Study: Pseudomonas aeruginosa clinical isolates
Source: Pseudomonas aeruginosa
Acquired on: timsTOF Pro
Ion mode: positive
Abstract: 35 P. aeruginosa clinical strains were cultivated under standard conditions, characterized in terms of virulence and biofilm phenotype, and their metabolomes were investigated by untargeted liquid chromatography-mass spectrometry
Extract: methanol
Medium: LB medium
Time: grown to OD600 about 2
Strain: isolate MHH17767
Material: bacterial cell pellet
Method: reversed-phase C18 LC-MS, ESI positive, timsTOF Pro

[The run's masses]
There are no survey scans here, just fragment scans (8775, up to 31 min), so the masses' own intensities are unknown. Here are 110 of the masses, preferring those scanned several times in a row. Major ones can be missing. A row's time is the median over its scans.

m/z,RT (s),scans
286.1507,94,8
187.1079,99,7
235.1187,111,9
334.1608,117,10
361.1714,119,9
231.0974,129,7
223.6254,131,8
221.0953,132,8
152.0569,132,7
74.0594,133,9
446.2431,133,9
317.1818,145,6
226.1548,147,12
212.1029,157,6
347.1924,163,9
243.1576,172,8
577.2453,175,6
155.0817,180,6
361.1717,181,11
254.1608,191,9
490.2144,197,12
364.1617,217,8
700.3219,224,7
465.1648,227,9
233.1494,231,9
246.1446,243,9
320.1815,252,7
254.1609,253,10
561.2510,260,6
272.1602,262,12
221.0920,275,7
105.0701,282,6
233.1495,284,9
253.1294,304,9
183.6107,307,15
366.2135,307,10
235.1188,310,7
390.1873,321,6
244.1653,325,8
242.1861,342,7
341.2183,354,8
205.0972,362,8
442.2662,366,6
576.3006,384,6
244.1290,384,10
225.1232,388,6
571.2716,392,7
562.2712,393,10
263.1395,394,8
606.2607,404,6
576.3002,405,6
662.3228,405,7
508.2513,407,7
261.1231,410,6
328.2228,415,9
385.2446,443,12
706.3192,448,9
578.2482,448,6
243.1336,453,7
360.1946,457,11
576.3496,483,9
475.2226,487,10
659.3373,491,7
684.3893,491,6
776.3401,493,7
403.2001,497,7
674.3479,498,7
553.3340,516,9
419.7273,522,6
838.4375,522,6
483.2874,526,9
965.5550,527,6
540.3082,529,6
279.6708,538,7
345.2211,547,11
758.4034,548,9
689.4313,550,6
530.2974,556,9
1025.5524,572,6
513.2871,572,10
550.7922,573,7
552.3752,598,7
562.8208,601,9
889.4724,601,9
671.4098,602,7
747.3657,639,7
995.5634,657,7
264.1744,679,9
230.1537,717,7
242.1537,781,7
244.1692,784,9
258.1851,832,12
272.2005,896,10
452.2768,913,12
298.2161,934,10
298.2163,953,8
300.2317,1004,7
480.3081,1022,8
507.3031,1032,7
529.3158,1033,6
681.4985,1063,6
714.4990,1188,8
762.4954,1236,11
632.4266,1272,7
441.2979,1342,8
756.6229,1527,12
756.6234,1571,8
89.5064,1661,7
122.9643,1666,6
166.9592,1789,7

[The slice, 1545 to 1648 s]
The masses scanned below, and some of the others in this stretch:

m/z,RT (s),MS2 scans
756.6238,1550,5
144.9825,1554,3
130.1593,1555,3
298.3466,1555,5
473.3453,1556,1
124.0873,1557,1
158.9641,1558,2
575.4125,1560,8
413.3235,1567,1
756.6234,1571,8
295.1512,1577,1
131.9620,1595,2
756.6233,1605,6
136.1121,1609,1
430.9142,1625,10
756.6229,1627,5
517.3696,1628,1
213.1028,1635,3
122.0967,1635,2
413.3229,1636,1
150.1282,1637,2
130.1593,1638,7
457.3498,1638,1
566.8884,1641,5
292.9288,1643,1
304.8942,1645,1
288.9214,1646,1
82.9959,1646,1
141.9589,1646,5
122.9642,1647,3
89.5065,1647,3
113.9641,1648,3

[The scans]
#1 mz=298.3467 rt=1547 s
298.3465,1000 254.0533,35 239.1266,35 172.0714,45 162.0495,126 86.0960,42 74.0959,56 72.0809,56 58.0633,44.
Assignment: The ion is C20H44N+.

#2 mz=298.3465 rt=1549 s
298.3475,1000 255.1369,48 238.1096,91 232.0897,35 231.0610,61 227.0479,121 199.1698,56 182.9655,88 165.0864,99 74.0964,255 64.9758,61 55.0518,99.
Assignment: The ion is C20H44N+.

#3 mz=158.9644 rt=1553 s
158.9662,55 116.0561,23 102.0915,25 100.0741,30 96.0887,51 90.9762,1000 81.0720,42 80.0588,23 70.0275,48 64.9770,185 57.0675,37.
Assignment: Reads as salt cluster ion.

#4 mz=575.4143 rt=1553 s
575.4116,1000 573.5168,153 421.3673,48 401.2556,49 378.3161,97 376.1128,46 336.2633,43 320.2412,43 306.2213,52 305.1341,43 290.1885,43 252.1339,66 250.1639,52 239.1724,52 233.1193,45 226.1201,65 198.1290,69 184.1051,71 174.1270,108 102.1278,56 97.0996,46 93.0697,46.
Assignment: Fragments with one fitting formula: 102.1278 C6H16N+, 93.0697 C7H9+.

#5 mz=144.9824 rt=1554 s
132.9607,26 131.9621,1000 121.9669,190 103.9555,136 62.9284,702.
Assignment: Reads as inorganic or metal-containing ion.

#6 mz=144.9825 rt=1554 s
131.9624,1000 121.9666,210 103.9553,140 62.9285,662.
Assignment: Reads as inorganic or metal-containing ion.

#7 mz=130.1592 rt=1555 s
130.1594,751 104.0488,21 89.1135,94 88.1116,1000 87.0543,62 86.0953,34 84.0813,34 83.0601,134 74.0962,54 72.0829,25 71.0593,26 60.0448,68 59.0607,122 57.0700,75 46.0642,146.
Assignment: The ion is C8H20N+. A better scan would help confirm this.
Annotated peaks:
- 130.1594 C8H20N+ (precursor)
- 88.1116 C5H14N+ loss of C3H6
- 74.0962 C4H12N+ loss of C4H8
- 57.0700 C4H9+ loss of C4H11N
- 46.0642 C2H8N+ loss of C6H12

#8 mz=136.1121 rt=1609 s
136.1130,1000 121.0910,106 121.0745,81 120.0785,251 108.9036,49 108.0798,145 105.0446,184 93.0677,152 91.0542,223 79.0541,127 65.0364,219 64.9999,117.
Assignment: The ion is C9H14N+.

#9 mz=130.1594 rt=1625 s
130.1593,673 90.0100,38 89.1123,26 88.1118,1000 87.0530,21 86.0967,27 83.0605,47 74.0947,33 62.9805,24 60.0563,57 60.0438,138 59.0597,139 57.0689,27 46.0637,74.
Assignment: The ion is C8H20N+. Class: Organonitrogen compounds.
Annotated peaks:
- 130.1593 C8H20N+ (precursor)
- 88.1118 C5H14N+ loss of C3H6

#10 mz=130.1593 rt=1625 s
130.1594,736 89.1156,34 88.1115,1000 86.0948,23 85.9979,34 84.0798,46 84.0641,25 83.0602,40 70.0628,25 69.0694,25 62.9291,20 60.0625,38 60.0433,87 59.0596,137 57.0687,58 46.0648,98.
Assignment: The ion is C8H20N+. Class: Organonitrogen compounds.
Annotated peaks:
- 130.1594 C8H20N+ (precursor)
- 88.1115 C5H14N+ loss of C3H6
- 46.0648 C2H8N+ loss of C6H12

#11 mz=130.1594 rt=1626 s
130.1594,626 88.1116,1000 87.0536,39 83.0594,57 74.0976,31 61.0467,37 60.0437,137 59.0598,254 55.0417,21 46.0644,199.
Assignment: The ion is C8H20N+. Class: Organonitrogen compounds.
Annotated peaks:
- 130.1594 C8H20N+ (precursor)
- 88.1116 C5H14N+ loss of C3H6
- 46.0644 C2H8N+ loss of C6H12

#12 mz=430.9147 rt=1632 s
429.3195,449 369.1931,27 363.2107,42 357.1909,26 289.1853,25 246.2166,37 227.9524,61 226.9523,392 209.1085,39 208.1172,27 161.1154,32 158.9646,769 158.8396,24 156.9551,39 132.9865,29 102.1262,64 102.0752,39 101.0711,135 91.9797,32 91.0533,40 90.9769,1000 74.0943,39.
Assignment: Reads as salt cluster ion.

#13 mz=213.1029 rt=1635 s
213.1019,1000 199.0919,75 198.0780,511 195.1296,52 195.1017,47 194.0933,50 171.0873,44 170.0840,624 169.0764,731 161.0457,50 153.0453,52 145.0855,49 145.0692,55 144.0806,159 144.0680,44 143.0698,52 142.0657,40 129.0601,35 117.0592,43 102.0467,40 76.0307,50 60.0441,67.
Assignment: Tentative: Harmine (C13H12N2O, [M+H]+), COc1ccc2c(c1)[nH]c1c(C)nccc12, or a close isomer.
Annotated peaks:
- 213.1019 C13H13N2O+ (precursor)
- 198.0780 C12H10N2O+•
- 170.0840 C11H10N2+•
- 169.0764 C11H9N2+ loss of C2H4O
- 144.0806 C10H10N+ loss of C3H3NO
- 142.0657 C10H8N+ loss of C3H5NO

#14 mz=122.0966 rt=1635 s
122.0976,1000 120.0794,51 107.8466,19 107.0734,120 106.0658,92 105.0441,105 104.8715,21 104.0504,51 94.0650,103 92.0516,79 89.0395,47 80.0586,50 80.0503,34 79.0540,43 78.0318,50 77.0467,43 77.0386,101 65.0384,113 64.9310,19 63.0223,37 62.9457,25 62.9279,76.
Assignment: Ion C8H12N+, likely [M+H]+ of C8H11N; structure open.
Annotated peaks:
- 122.0976 C8H12N+ (precursor)
- 107.0734 C7H9N+•
- 106.0658 C7H8N+ loss of CH4
- 94.0650 C6H8N+ loss of C2H4
- 80.0503 C5H6N+ loss of C3H6
- 79.0540 C6H7+ loss of C2H5N
- 77.0386 C6H5+ loss of C2H7N
- 65.0384 C5H5+ loss of C3H7N
- 63.0223 C5H3+ loss of C3H9N
Chance of each structure for C8H11N [M+H]+:
- 2,4,6-Trimethylpyridine, Cc1cc(C)nc(C)c1 (28%)
- 5-Ethyl-2-methylpyridine, CCc1ccc(C)nc1 (19%)
- N,N-Dimethylaniline, CN(C)c1ccccc1 (7%)
- not listed (46%)

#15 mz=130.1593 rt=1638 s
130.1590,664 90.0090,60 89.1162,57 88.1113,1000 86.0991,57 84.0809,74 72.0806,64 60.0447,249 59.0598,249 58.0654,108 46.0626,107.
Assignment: The ion is C8H20N+. Class: Organonitrogen compounds.
Annotated peaks:
- 130.1590 C8H20N+ (precursor)
- 88.1113 C5H14N+ loss of C3H6
- 72.0806 C4H10N+ loss of C4H10
- 58.0654 C3H8N+ loss of C5H12

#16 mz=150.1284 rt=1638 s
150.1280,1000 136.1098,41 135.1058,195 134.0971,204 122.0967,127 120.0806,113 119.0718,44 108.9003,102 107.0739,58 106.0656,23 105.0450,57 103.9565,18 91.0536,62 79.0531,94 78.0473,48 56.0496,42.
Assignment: The ion is C10H16N+.
Annotated peaks:
- 150.1280 C10H16N+ (precursor)
- 134.0971 C9H12N+ loss of CH4
- 122.0967 C8H12N+ loss of C2H4
- 120.0806 C8H10N+ loss of C2H6
- 107.0739 C7H9N+•
- 106.0656 C7H8N+ loss of C3H8
- 91.0536 C7H7+ loss of C3H9N
- 78.0473 C6H6+•
- 56.0496 C3H6N+ loss of C7H10

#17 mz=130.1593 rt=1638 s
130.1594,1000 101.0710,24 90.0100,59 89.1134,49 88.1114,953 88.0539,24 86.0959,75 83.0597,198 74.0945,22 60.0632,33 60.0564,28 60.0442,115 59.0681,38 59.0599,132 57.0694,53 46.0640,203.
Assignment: The ion is C8H20N+. Class: Organonitrogen compounds.
Annotated peaks:
- 130.1594 C8H20N+ (precursor)
- 88.1114 C5H14N+ loss of C3H6
- 86.0959 C5H12N+ loss of C3H8
- 57.0694 C4H9+ loss of C4H11N

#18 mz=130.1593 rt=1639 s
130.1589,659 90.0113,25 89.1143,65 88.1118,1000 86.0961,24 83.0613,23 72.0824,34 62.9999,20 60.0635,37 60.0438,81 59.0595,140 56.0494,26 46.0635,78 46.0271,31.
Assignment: The ion is C8H20N+. Class: Organonitrogen compounds.
Annotated peaks:
- 130.1589 C8H20N+ (precursor)
- 88.1118 C5H14N+ loss of C3H6

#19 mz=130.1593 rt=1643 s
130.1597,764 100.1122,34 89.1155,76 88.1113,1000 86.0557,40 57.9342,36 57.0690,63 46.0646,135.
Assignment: The ion is C8H20N+. Class: Organonitrogen compounds.
Annotated peaks:
- 130.1597 C8H20N+ (precursor)
- 88.1113 C5H14N+ loss of C3H6
- 57.0690 C4H9+ loss of C4H11N
- 46.0646 C2H8N+ loss of C6H12

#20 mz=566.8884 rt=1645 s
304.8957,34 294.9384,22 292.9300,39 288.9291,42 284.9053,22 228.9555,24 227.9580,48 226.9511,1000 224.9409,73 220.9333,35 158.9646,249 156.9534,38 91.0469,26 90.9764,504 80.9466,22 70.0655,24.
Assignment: Reads as salt cluster ion.

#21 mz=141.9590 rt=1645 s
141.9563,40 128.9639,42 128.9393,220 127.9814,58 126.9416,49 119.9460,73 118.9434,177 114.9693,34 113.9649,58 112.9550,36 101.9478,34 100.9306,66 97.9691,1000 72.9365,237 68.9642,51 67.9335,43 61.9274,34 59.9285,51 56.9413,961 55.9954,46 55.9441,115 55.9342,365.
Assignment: Reads as inorganic or metal-containing ion.

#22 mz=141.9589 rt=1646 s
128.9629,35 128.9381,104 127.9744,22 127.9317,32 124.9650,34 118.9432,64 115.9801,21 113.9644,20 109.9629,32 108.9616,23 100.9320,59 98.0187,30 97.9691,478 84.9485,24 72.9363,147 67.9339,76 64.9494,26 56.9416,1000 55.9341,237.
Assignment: Reads as inorganic or metal-containing ion.

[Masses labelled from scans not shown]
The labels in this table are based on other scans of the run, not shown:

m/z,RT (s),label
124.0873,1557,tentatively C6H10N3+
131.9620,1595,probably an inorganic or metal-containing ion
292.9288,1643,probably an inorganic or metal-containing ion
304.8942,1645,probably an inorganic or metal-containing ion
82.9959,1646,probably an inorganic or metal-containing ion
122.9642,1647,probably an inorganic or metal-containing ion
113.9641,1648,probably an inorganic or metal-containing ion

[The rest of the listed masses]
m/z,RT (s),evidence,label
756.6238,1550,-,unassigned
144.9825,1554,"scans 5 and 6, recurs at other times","probably an inorganic or metal-containing ion (perhaps background, or a peak's tail)"
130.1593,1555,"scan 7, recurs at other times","probably C8H20N+ (perhaps background, or a peak's tail)"
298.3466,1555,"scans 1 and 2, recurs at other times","probably C20H44N+ (perhaps background, or a peak's tail)"
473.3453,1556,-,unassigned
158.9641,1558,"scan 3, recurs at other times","probably a salt cluster ion (perhaps background, or a peak's tail)"
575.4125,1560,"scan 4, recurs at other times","unassigned (perhaps background, or a peak's tail)"
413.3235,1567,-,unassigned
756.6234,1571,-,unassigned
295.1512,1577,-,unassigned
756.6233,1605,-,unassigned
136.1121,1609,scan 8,probably C9H14N+
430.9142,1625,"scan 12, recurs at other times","probably a salt cluster ion (perhaps background, or a peak's tail)"
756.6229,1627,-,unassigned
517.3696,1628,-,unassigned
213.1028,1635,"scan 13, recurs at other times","tentatively Harmine or an isomer, C13H12N2O [M+H]+ (perhaps background, or a peak's tail)"
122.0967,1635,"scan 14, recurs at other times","probably C8H11N [M+H]+ (perhaps background, or a peak's tail)"
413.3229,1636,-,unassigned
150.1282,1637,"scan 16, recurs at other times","C10H16N+ (perhaps background, or a peak's tail)"
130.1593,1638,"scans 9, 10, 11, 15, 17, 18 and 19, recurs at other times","C8H20N+ (perhaps background, or a peak's tail)"
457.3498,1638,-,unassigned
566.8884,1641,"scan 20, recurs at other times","probably a salt cluster ion (perhaps background, or a peak's tail)"
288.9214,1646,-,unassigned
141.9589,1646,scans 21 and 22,probably an inorganic or metal-containing ion
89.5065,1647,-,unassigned